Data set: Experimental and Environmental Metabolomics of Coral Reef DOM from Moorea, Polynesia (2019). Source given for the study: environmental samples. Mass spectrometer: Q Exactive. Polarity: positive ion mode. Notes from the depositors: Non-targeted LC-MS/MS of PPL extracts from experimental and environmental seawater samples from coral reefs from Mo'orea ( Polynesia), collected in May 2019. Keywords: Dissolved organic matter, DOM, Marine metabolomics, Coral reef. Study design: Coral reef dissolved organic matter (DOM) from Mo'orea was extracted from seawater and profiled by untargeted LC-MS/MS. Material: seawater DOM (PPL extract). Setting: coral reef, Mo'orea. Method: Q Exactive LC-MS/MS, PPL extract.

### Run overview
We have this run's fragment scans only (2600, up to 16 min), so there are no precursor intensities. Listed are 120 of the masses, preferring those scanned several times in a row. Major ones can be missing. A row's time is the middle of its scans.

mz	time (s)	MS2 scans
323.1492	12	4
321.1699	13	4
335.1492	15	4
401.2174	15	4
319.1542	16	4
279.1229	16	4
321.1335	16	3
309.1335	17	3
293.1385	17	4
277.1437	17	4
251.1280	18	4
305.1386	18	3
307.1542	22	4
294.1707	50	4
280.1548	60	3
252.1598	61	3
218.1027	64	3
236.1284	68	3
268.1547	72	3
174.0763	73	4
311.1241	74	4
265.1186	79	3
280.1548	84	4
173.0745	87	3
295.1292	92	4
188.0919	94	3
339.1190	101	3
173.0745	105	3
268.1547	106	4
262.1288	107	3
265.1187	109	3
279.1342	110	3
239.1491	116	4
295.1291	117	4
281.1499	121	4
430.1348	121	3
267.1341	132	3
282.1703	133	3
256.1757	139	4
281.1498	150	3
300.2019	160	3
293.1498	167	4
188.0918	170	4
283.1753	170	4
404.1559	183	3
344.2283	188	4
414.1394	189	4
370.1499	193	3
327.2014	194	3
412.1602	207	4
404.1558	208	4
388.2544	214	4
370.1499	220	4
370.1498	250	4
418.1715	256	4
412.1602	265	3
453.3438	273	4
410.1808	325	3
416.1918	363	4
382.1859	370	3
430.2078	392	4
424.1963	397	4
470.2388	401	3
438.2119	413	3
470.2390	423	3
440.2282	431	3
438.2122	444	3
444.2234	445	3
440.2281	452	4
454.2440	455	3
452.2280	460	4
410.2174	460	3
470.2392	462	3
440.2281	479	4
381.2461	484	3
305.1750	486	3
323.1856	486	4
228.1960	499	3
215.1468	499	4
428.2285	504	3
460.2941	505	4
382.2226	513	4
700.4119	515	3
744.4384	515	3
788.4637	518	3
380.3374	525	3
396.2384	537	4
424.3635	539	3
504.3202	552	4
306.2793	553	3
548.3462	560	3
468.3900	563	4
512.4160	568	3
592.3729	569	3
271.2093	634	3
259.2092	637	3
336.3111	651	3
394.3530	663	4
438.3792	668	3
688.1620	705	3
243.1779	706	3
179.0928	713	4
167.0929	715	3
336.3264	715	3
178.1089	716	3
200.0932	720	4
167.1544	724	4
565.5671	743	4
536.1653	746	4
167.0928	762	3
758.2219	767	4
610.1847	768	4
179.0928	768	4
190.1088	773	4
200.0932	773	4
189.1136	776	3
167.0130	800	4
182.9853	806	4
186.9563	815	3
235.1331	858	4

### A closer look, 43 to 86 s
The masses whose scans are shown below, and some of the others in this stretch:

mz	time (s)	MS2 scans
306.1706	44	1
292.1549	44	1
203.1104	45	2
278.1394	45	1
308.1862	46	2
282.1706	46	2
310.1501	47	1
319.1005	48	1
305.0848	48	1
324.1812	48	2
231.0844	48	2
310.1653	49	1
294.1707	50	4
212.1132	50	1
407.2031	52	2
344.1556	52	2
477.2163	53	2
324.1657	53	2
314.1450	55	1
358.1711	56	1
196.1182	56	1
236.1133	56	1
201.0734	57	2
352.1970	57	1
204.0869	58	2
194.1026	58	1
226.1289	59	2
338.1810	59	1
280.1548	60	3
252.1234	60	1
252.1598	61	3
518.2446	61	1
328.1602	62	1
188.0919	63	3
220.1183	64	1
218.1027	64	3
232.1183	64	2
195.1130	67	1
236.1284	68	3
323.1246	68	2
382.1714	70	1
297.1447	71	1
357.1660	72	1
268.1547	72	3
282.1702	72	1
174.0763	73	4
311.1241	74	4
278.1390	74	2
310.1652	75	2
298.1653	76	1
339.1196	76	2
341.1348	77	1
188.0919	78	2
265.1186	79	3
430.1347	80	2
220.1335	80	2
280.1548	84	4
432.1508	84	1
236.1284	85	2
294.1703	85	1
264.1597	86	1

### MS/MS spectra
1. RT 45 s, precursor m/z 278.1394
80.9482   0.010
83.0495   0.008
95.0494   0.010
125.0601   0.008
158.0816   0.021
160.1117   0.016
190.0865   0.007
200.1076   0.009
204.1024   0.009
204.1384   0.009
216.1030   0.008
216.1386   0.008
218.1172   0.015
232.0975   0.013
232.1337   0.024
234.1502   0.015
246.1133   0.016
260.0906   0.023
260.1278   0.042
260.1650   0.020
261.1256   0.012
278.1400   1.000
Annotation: Composition C15H20NO4+; not identified further.
Peak formulas, by exact mass:
  278.1400 precursor
  260.1278 C15H18NO3+
  246.1133 C14H16NO3+
  232.1337 C14H18NO2+
  232.0975 C13H14NO3+
  218.1172 C13H16NO2+
  216.1386 C14H18NO+
  216.1030 C13H14NO2+
  204.1384 C13H18NO+
  204.1024 C12H14NO2+
  200.1076 C13H14NO+
  190.0865 C11H12NO2+
  160.1117 C11H14N+
  158.0816 C7H12NO3+
  125.0601 C7H9O2+
  95.0494 C6H7O+
  83.0495 C5H7O+

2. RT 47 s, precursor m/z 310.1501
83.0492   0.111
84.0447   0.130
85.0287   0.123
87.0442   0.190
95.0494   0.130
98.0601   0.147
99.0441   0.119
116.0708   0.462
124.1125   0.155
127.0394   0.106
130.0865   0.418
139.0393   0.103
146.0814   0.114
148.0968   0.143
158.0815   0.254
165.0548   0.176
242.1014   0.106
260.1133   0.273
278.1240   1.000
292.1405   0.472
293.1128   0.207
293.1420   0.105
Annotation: C12H24NO8+; most likely C12H23NO8 as [M+H]+. No structure assigned.
Peak formulas, by exact mass:
  278.1240 C11H20NO7+
  260.1133 C11H18NO6+
  165.0548 C9H9O3+
  158.0815 C7H12NO3+
  148.0968 C6H14NO3+
  146.0814 C6H12NO3+
  139.0393 C7H7O3+
  130.0865 C6H12NO2+
  127.0394 C6H7O3+
  124.1125 C8H14N+
  116.0708 C5H10NO2+
  99.0441 C5H7O2+
  98.0601 C5H8NO+
  95.0494 C6H7O+
  87.0442 C4H7O2+
  85.0287 C4H5O2+
  84.0447 C4H6NO+
  83.0492 C5H7O+

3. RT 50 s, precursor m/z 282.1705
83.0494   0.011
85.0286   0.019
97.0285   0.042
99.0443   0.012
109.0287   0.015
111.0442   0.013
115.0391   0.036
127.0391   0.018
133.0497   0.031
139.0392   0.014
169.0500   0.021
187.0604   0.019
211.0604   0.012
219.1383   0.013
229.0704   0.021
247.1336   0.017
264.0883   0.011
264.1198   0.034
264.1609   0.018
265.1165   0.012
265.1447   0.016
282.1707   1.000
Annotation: Composition C15H24NO4+; not identified further.
Peak formulas, by exact mass:
  282.1707 precursor
  265.1447 C15H21O4+
  247.1336 C15H19O3+
  219.1383 C14H19O2+
  169.0500 C8H9O4+
  139.0392 C7H7O3+
  133.0497 C5H9O4+
  127.0391 C6H7O3+
  115.0391 C5H7O3+
  111.0442 C6H7O2+
  109.0287 C6H5O2+
  99.0443 C5H7O2+
  97.0285 C5H5O2+
  85.0286 C4H5O2+
  83.0494 C5H7O+

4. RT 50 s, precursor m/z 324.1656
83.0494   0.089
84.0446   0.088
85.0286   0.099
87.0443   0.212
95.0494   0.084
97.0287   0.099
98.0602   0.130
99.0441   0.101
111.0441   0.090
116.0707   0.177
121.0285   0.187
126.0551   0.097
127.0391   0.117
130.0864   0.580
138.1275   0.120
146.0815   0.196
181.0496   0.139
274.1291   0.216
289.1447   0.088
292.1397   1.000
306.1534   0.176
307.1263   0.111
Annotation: Composition C13H26NO8+; not identified further. Class: Organooxygen compounds.
Peak formulas, by exact mass:
  292.1397 C12H22NO7+
  274.1291 C12H20NO6+
  146.0815 C6H12NO3+
  138.1275 C9H16N+
  130.0864 C6H12NO2+
  127.0391 C6H7O3+
  126.0551 C6H8NO2+
  121.0285 C7H5O2+
  116.0707 C5H10NO2+
  111.0441 C6H7O2+
  99.0441 C5H7O2+
  98.0602 C5H8NO+
  97.0287 C5H5O2+
  95.0494 C6H7O+
  87.0443 C4H7O2+
  85.0286 C4H5O2+
  84.0446 C4H6NO+
  83.0494 C5H7O+

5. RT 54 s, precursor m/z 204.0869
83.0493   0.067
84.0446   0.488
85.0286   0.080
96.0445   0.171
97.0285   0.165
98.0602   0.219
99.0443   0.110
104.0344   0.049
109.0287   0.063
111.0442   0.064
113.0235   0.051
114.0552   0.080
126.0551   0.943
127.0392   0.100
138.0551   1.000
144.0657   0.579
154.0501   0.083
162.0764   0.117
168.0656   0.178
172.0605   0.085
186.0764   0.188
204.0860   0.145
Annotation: Composition C8H14NO5+; not identified further. Possibly formed in the source.
Peak formulas, by exact mass:
  204.0860 precursor
  186.0764 C8H12NO4+
  172.0605 C7H10NO4+
  168.0656 C8H10NO3+
  162.0764 C6H12NO4+
  154.0501 C7H8NO3+
  144.0657 C6H10NO3+
  138.0551 C7H8NO2+
  127.0392 C6H7O3+
  126.0551 C6H8NO2+
  114.0552 C5H8NO2+
  113.0235 C5H5O3+
  111.0442 C6H7O2+
  109.0287 C6H5O2+
  104.0344 C3H6NO3+
  99.0443 C5H7O2+
  98.0602 C5H8NO+
  97.0285 C5H5O2+
  96.0445 C5H6NO+
  85.0286 C4H5O2+
  84.0446 C4H6NO+
  83.0493 C5H7O+

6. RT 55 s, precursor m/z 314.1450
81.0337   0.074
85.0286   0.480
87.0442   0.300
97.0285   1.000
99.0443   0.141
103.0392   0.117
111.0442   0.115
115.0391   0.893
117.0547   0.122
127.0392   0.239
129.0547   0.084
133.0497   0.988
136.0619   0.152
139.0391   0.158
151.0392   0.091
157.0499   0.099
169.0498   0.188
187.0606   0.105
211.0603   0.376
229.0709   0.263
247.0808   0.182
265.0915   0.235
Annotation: C11H24NO9+; most likely C11H20O9 as [M+NH4]+. No structure assigned. Class: Organooxygen compounds.
Peak formulas, by exact mass:
  265.0915 C10H17O8+
  247.0808 C10H15O7+
  229.0709 C10H13O6+
  211.0603 C10H11O5+
  187.0606 C8H11O5+
  169.0498 C8H9O4+
  157.0499 C7H9O4+
  151.0392 C8H7O3+
  139.0391 C7H7O3+
  133.0497 C5H9O4+
  129.0547 C6H9O3+
  127.0392 C6H7O3+
  117.0547 C5H9O3+
  115.0391 C5H7O3+
  111.0442 C6H7O2+
  103.0392 C4H7O3+
  99.0443 C5H7O2+
  97.0285 C5H5O2+
  87.0442 C4H7O2+
  85.0286 C4H5O2+
  81.0337 C5H5O+

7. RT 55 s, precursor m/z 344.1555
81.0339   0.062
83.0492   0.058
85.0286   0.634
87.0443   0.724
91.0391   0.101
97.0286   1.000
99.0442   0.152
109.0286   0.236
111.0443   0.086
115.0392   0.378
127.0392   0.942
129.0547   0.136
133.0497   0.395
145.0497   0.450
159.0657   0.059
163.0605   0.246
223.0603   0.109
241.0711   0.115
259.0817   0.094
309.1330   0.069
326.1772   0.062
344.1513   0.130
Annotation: C12H26NO10+; most likely C12H22O10 as [M+NH4]+. No structure assigned. Class: Organooxygen compounds.
Peak formulas, by exact mass:
  259.0817 C11H15O7+
  241.0711 C11H13O6+
  163.0605 C6H11O5+
  159.0657 C7H11O4+
  145.0497 C6H9O4+
  133.0497 C5H9O4+
  129.0547 C6H9O3+
  127.0392 C6H7O3+
  115.0392 C5H7O3+
  111.0443 C6H7O2+
  109.0286 C6H5O2+
  99.0442 C5H7O2+
  97.0286 C5H5O2+
  91.0391 C3H7O3+
  87.0443 C4H7O2+
  85.0286 C4H5O2+
  83.0492 C5H7O+
  81.0339 C5H5O+

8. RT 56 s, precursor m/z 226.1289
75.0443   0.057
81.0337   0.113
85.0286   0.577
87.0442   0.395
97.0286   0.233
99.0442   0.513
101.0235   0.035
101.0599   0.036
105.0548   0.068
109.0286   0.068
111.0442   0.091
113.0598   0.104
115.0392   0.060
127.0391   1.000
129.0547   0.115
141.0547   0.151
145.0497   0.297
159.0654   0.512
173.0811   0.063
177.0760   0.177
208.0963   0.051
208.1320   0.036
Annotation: C8H20NO6+; most likely C8H16O6 as [M+NH4]+. No structure assigned. Class: Organooxygen compounds.
Peak formulas, by exact mass:
  177.0760 C7H13O5+
  173.0811 C8H13O4+
  159.0654 C7H11O4+
  145.0497 C6H9O4+
  141.0547 C7H9O3+
  129.0547 C6H9O3+
  127.0391 C6H7O3+
  115.0392 C5H7O3+
  113.0598 C6H9O2+
  111.0442 C6H7O2+
  109.0286 C6H5O2+
  105.0548 C4H9O3+
  99.0442 C5H7O2+
  97.0286 C5H5O2+
  87.0442 C4H7O2+
  85.0286 C4H5O2+
  81.0337 C5H5O+
  75.0443 C3H7O2+

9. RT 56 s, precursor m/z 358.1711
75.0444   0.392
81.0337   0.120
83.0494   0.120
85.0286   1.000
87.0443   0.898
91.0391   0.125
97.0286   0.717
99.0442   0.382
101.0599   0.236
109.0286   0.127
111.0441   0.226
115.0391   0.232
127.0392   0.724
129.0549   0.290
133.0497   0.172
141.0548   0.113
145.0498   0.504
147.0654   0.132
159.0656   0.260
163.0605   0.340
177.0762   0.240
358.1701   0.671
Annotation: C13H28NO10+; most likely C13H24O10 as [M+NH4]+. No structure assigned. Class: Organooxygen compounds.
Peak formulas, by exact mass:
  358.1701 precursor
  177.0762 C7H13O5+
  163.0605 C6H11O5+
  159.0656 C7H11O4+
  147.0654 C6H11O4+
  145.0498 C6H9O4+
  141.0548 C7H9O3+
  133.0497 C5H9O4+
  129.0549 C6H9O3+
  127.0392 C6H7O3+
  115.0391 C5H7O3+
  111.0441 C6H7O2+
  109.0286 C6H5O2+
  101.0599 C5H9O2+
  99.0442 C5H7O2+
  97.0286 C5H5O2+
  91.0391 C3H7O3+
  87.0443 C4H7O2+
  85.0286 C4H5O2+
  83.0494 C5H7O+
  81.0337 C5H5O+
  75.0444 C3H7O2+

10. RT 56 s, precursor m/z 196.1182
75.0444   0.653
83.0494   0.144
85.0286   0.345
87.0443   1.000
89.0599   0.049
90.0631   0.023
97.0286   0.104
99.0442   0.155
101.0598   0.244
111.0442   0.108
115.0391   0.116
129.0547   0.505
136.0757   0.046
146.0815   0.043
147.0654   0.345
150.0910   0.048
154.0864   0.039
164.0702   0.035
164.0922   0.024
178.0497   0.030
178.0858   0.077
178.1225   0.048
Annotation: C7H18NO5+; most likely C7H14O5 as [M+NH4]+. No structure assigned. Class: Organooxygen compounds.
Ranked candidates for C7H14O5 [M+NH4]+:
  2-(dimethoxymethyl)oxolane-3,4-diol, COC(OC)C1OCC(O)C1O 4%
  5-(hydroxymethyl)-2,4-dimethoxyoxolan-3-ol, COC1OC(CO)C(OC)C1O 3%
  2-(hydroxymethyl)-4,5-dimethoxyoxolan-3-ol, COC1OC(CO)C(O)C1OC 3%
  none of these 90%
Peak formulas, by exact mass:
  147.0654 C6H11O4+
  129.0547 C6H9O3+
  115.0391 C5H7O3+
  111.0442 C6H7O2+
  101.0598 C5H9O2+
  99.0442 C5H7O2+
  97.0286 C5H5O2+
  89.0599 C4H9O2+
  87.0443 C4H7O2+
  85.0286 C4H5O2+
  83.0494 C5H7O+
  75.0444 C3H7O2+

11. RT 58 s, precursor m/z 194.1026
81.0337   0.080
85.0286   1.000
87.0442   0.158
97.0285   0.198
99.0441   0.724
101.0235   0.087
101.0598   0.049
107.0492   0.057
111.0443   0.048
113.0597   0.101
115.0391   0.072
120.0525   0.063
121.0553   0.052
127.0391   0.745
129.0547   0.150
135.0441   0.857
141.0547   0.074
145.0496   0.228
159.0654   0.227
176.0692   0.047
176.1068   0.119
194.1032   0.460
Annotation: C7H16NO5+; most likely C7H12O5 as [M+NH4]+. No structure assigned.
Peak formulas, by exact mass:
  194.1032 precursor
  159.0654 C7H11O4+
  145.0496 C6H9O4+
  141.0547 C7H9O3+
  129.0547 C6H9O3+
  127.0391 C6H7O3+
  115.0391 C5H7O3+
  113.0597 C6H9O2+
  111.0443 C6H7O2+
  101.0598 C5H9O2+
  101.0235 C4H5O3+
  99.0441 C5H7O2+
  97.0285 C5H5O2+
  87.0442 C4H7O2+
  85.0286 C4H5O2+
  81.0337 C5H5O+

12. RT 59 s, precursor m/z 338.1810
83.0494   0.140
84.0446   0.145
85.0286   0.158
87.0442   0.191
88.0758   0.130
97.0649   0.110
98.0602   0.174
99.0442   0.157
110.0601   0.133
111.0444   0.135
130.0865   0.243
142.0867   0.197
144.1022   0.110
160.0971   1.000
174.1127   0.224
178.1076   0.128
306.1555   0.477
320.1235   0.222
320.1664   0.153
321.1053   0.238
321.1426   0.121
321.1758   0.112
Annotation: C14H28NO8+; most likely C14H27NO8 as [M+H]+. No structure assigned. Class: Organooxygen compounds.
Peak formulas, by exact mass:
  306.1555 C13H24NO7+
  178.1076 C7H16NO4+
  174.1127 C8H16NO3+
  160.0971 C7H14NO3+
  144.1022 C7H14NO2+
  142.0867 C7H12NO2+
  130.0865 C6H12NO2+
  111.0444 C6H7O2+
  110.0601 C6H8NO+
  99.0442 C5H7O2+
  98.0602 C5H8NO+
  97.0649 C6H9O+
  88.0758 C4H10NO+
  87.0442 C4H7O2+
  85.0286 C4H5O2+
  84.0446 C4H6NO+
  83.0494 C5H7O+

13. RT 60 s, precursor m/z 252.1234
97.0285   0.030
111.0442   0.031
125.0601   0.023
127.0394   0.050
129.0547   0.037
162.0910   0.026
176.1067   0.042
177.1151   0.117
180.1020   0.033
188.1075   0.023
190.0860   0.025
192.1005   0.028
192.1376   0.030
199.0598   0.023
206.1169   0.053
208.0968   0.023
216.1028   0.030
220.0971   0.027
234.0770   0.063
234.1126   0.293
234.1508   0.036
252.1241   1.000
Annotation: Composition C13H18NO4+; not identified further.
Peak formulas, by exact mass:
  252.1241 precursor
  234.1126 C13H16NO3+
  220.0971 C12H14NO3+
  216.1028 C13H14NO2+
  208.0968 C11H14NO3+
  206.1169 C12H16NO2+
  190.0860 C11H12NO2+
  188.1075 C12H14NO+
  180.1020 C10H14NO2+
  177.1151 C11H15NO+•
  176.1067 C11H14NO+
  162.0910 C10H12NO+
  129.0547 C6H9O3+
  127.0394 C6H7O3+
  125.0601 C7H9O2+
  111.0442 C6H7O2+
  97.0285 C5H5O2+

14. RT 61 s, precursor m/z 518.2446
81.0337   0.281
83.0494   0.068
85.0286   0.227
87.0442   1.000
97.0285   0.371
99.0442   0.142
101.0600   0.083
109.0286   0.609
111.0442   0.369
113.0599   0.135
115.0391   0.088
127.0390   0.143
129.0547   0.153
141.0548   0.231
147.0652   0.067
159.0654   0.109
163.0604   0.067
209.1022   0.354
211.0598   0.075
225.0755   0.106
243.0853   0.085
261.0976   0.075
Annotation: C20H40NO14+; most likely C20H36O14 as [M+NH4]+. No structure assigned. Class: Organooxygen compounds.
Peak formulas, by exact mass:
  261.0976 C11H17O7+
  225.0755 C11H13O5+
  211.0598 C10H11O5+
  209.1022 C8H17O6+
  163.0604 C6H11O5+
  159.0654 C7H11O4+
  147.0652 C6H11O4+
  141.0548 C7H9O3+
  129.0547 C6H9O3+
  127.0390 C6H7O3+
  115.0391 C5H7O3+
  113.0599 C6H9O2+
  111.0442 C6H7O2+
  109.0286 C6H5O2+
  101.0600 C5H9O2+
  99.0442 C5H7O2+
  97.0285 C5H5O2+
  87.0442 C4H7O2+
  85.0286 C4H5O2+
  83.0494 C5H7O+
  81.0337 C5H5O+

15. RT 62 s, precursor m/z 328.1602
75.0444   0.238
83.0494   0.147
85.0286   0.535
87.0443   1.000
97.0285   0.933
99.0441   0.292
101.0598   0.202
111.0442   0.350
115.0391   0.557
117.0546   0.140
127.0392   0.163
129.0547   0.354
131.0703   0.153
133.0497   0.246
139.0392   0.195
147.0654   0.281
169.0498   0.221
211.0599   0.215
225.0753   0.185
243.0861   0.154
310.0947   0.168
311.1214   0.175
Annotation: C12H26NO9+; most likely C12H22O9 as [M+NH4]+. No structure assigned. Class: Organooxygen compounds.
Peak formulas, by exact mass:
  243.0861 C11H15O6+
  225.0753 C11H13O5+
  211.0599 C10H11O5+
  169.0498 C8H9O4+
  147.0654 C6H11O4+
  139.0392 C7H7O3+
  133.0497 C5H9O4+
  131.0703 C6H11O3+
  129.0547 C6H9O3+
  127.0392 C6H7O3+
  117.0546 C5H9O3+
  115.0391 C5H7O3+
  111.0442 C6H7O2+
  101.0598 C5H9O2+
  99.0441 C5H7O2+
  97.0285 C5H5O2+
  87.0443 C4H7O2+
  85.0286 C4H5O2+
  83.0494 C5H7O+
  75.0444 C3H7O2+

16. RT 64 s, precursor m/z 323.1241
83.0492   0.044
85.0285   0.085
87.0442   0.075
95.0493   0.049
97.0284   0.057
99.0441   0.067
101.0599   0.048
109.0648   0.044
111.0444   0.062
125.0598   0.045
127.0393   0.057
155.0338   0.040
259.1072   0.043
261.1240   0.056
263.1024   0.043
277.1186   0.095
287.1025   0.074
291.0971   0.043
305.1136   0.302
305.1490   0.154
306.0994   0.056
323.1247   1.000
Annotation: Composition C15H19N2O6+; not identified further.
Peak formulas, by exact mass:
  323.1247 precursor
  305.1136 C15H17N2O5+
  291.0971 C14H15N2O5+
  287.1025 C15H15N2O4+
  277.1186 C14H17N2O4+
  263.1024 C13H15N2O4+
  261.1240 C14H17N2O3+
  259.1072 C14H15N2O3+
  155.0338 C7H7O4+
  127.0393 C6H7O3+
  125.0598 C7H9O2+
  111.0444 C6H7O2+
  109.0648 C7H9O+
  101.0599 C5H9O2+
  99.0441 C5H7O2+
  97.0284 C5H5O2+
  95.0493 C6H7O+
  87.0442 C4H7O2+
  85.0285 C4H5O2+
  83.0492 C5H7O+

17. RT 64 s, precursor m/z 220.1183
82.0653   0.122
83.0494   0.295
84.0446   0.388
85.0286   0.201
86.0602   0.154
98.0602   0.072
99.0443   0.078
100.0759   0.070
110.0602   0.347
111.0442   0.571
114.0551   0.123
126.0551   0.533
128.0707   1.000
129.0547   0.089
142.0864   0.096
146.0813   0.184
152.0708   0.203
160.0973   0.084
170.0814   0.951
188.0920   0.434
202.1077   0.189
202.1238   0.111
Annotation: C9H18NO5+; most likely C9H17NO5 as [M+H]+. No structure assigned. Class: Organooxygen compounds.
Peak formulas, by exact mass:
  202.1077 C9H16NO4+
  188.0920 C8H14NO4+
  170.0814 C8H12NO3+
  160.0973 C7H14NO3+
  152.0708 C8H10NO2+
  146.0813 C6H12NO3+
  142.0864 C7H12NO2+
  129.0547 C6H9O3+
  128.0707 C6H10NO2+
  126.0551 C6H8NO2+
  114.0551 C5H8NO2+
  111.0442 C6H7O2+
  110.0602 C6H8NO+
  100.0759 C5H10NO+
  99.0443 C5H7O2+
  98.0602 C5H8NO+
  86.0602 C4H8NO+
  85.0286 C4H5O2+
  84.0446 C4H6NO+
  83.0494 C5H7O+
  82.0653 C5H8N+

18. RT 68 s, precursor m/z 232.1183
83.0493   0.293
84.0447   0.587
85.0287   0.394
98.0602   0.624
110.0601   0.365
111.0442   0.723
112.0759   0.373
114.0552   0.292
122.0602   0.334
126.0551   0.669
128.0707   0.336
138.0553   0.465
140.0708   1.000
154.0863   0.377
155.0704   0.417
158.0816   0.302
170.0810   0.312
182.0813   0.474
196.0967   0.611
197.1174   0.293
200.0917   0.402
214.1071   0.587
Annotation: Composition C10H18NO5+; not identified further.
Peak formulas, by exact mass:
  214.1071 C10H16NO4+
  200.0917 C9H14NO4+
  196.0967 C10H14NO3+
  182.0813 C9H12NO3+
  170.0810 C8H12NO3+
  158.0816 C7H12NO3+
  155.0704 C8H11O3+
  154.0863 C8H12NO2+
  140.0708 C7H10NO2+
  138.0553 C7H8NO2+
  128.0707 C6H10NO2+
  126.0551 C6H8NO2+
  122.0602 C7H8NO+
  114.0552 C5H8NO2+
  112.0759 C6H10NO+
  111.0442 C6H7O2+
  110.0601 C6H8NO+
  98.0602 C5H8NO+
  85.0287 C4H5O2+
  84.0447 C4H6NO+
  83.0493 C5H7O+

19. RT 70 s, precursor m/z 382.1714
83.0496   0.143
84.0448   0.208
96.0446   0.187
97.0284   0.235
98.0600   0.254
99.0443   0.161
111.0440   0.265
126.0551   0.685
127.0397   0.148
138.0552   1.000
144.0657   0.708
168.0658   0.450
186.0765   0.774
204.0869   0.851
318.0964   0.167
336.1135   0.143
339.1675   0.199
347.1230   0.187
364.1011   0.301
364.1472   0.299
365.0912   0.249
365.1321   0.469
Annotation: C15H28NO10+; most likely C15H27NO10 as [M+H]+. No structure assigned. Class: Organooxygen compounds.
Peak formulas, by exact mass:
  204.0869 C8H14NO5+
  186.0765 C8H12NO4+
  168.0658 C8H10NO3+
  144.0657 C6H10NO3+
  138.0552 C7H8NO2+
  127.0397 C6H7O3+
  126.0551 C6H8NO2+
  111.0440 C6H7O2+
  99.0443 C5H7O2+
  98.0600 C5H8NO+
  97.0284 C5H5O2+
  96.0446 C5H6NO+
  84.0448 C4H6NO+
  83.0496 C5H7O+

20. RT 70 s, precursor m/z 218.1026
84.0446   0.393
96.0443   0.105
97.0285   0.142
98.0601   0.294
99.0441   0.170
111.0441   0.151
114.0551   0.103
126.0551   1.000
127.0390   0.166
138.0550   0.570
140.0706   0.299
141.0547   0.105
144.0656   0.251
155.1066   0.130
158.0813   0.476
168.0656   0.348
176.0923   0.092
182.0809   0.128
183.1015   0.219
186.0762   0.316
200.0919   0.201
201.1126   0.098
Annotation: Composition C9H16NO5+; not identified further.
Peak formulas, by exact mass:
  200.0919 C9H14NO4+
  186.0762 C8H12NO4+
  182.0809 C9H12NO3+
  176.0923 C7H14NO4+
  168.0656 C8H10NO3+
  158.0813 C7H12NO3+
  144.0656 C6H10NO3+
  141.0547 C7H9O3+
  140.0706 C7H10NO2+
  138.0550 C7H8NO2+
  127.0390 C6H7O3+
  126.0551 C6H8NO2+
  114.0551 C5H8NO2+
  111.0441 C6H7O2+
  99.0441 C5H7O2+
  98.0601 C5H8NO+
  97.0285 C5H5O2+
  96.0443 C5H6NO+
  84.0446 C4H6NO+

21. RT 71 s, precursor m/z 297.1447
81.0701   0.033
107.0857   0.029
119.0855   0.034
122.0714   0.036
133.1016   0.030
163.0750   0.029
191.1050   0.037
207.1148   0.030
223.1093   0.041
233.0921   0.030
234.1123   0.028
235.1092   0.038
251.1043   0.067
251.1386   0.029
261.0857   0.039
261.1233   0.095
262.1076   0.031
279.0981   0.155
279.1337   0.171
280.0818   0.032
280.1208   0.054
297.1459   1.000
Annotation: Composition C14H21N2O5+; not identified further. This ion alone may not settle the call.
Peak formulas, by exact mass:
  297.1459 precursor
  279.1337 C14H19N2O4+
  262.1076 C14H16NO4+
  261.1233 C14H17N2O3+
  251.1386 C13H19N2O3+
  234.1123 C13H16NO3+
  233.0921 C12H13N2O3+
  163.0750 C10H11O2+
  133.1016 C10H13+
  119.0855 C9H11+
  107.0857 C8H11+
  81.0701 C6H9+

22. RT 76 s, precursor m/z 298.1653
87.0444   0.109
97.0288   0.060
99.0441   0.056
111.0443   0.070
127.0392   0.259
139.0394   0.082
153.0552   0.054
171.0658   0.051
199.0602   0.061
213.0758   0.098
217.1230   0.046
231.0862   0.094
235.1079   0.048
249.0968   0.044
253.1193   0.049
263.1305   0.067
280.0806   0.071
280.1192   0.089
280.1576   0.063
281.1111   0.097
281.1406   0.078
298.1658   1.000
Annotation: Composition C15H24NO5+; not identified further. This ion alone may not settle the call.
Peak formulas, by exact mass:
  298.1658 precursor
  217.1230 C14H17O2+
  213.0758 C10H13O5+
  199.0602 C9H11O5+
  171.0658 C8H11O4+
  153.0552 C8H9O3+
  139.0394 C7H7O3+
  127.0392 C6H7O3+
  111.0443 C6H7O2+
  99.0441 C5H7O2+
  97.0288 C5H5O2+
  87.0444 C4H7O2+

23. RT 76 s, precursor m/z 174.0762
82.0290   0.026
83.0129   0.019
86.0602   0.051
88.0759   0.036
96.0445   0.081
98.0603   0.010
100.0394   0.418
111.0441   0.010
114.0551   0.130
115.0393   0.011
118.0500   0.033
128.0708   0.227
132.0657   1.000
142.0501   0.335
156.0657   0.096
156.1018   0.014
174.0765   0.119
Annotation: C7H12NO4+; most likely C7H11NO4 as [M+H]+. No structure assigned.
Peak formulas, by exact mass:
  174.0765 precursor
  156.0657 C7H10NO3+
  142.0501 C6H8NO3+
  132.0657 C5H10NO3+
  128.0708 C6H10NO2+
  114.0551 C5H8NO2+
  100.0394 C4H6NO2+
  96.0445 C5H6NO+
  86.0602 C4H8NO+

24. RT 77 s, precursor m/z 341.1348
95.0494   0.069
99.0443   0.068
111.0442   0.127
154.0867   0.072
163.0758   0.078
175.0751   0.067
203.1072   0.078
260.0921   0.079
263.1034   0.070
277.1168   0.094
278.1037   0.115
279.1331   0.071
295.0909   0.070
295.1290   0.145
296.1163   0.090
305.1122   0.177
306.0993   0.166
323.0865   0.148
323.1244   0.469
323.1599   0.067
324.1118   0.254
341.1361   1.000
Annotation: Composition C15H21N2O7+; not identified further.
Peak formulas, by exact mass:
  341.1361 precursor
  323.1244 C15H19N2O6+
  295.1290 C14H19N2O5+
  263.1034 C13H15N2O4+
  260.0921 C14H14NO4+
  203.1072 C13H15O2+
  175.0751 C11H11O2+
  163.0758 C10H11O2+
  154.0867 C8H12NO2+
  111.0442 C6H7O2+
  99.0443 C5H7O2+
  95.0494 C6H7O+

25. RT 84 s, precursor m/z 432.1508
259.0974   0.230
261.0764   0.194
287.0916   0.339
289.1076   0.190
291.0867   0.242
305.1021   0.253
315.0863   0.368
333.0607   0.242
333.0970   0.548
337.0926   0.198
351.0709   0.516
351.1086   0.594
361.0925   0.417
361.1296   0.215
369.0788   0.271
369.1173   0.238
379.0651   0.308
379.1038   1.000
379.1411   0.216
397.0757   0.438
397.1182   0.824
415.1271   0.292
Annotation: C18H26NO11+; most likely C18H22O11 as [M+NH4]+. No structure assigned.
Peak formulas, by exact mass:
  379.1038 C18H19O9+
  369.1173 C17H21O9+
  361.0925 C18H17O8+
  351.1086 C17H19O8+
  351.0709 C16H15O9+
  337.0926 C16H17O8+
  333.0970 C17H17O7+
  333.0607 C16H13O8+
  315.0863 C17H15O6+
  305.1021 C16H17O6+
  291.0867 C15H15O6+
  289.1076 C16H17O5+
  287.0916 C16H15O5+
  259.0974 C15H15O4+

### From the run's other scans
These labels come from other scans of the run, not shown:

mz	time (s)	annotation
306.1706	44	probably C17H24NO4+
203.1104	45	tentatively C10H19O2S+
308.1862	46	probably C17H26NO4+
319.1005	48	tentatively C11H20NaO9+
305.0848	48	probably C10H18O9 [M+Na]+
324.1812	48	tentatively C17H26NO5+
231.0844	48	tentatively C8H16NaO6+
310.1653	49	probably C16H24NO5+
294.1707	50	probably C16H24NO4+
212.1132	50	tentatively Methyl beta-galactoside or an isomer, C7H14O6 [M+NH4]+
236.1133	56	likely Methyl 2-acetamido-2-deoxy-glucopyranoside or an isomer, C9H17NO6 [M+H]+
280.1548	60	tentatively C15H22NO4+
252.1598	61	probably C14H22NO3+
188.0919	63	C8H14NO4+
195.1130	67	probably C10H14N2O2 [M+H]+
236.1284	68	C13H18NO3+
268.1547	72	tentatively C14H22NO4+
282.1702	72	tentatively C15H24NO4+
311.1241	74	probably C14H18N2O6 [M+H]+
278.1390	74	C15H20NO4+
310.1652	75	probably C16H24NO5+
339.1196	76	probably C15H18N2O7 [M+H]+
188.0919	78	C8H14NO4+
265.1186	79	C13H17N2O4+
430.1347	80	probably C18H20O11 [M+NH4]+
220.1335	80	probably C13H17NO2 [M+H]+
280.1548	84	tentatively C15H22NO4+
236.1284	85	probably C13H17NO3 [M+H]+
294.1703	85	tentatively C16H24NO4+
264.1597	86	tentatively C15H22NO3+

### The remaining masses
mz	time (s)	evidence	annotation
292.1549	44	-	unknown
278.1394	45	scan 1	C15H20NO4+
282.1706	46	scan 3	C15H24NO4+
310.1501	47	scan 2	probably C12H23NO8 [M+H]+
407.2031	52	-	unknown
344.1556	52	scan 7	probably C12H22O10 [M+NH4]+
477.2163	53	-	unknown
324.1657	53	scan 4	C13H26NO8+
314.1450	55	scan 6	probably C11H20O9 [M+NH4]+
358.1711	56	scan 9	probably C13H24O10 [M+NH4]+
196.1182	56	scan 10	probably C7H14O5 [M+NH4]+
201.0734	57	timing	probably [M+Na]+ of the molecule that gives 196.1182 (C7H14O5)
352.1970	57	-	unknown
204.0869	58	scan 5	C8H14NO5+
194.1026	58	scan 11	probably C7H12O5 [M+NH4]+
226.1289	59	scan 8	probably C8H16O6 [M+NH4]+
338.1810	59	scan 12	probably C14H27NO8 [M+H]+
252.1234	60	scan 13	C13H18NO4+
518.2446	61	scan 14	probably C20H36O14 [M+NH4]+
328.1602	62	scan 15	probably C12H22O9 [M+NH4]+
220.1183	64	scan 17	probably C9H17NO5 [M+H]+
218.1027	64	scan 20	C9H16NO5+
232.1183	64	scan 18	C10H18NO5+
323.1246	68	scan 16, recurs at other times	C15H19N2O6+ (perhaps background, or a peak's tail)
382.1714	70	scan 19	probably C15H27NO10 [M+H]+
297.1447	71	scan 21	probably C14H21N2O5+
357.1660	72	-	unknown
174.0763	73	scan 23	probably C7H11NO4 [M+H]+
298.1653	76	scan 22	probably C15H24NO5+
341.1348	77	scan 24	C15H21N2O7+
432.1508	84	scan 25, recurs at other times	probably C18H22O11 [M+NH4]+ (perhaps background, or a peak's tail)

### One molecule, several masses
- At 56 s, 2 masses probably come from one molecule, C7H14O5: 196.1182 [M+NH4]+ and 201.0734 [M+Na]+.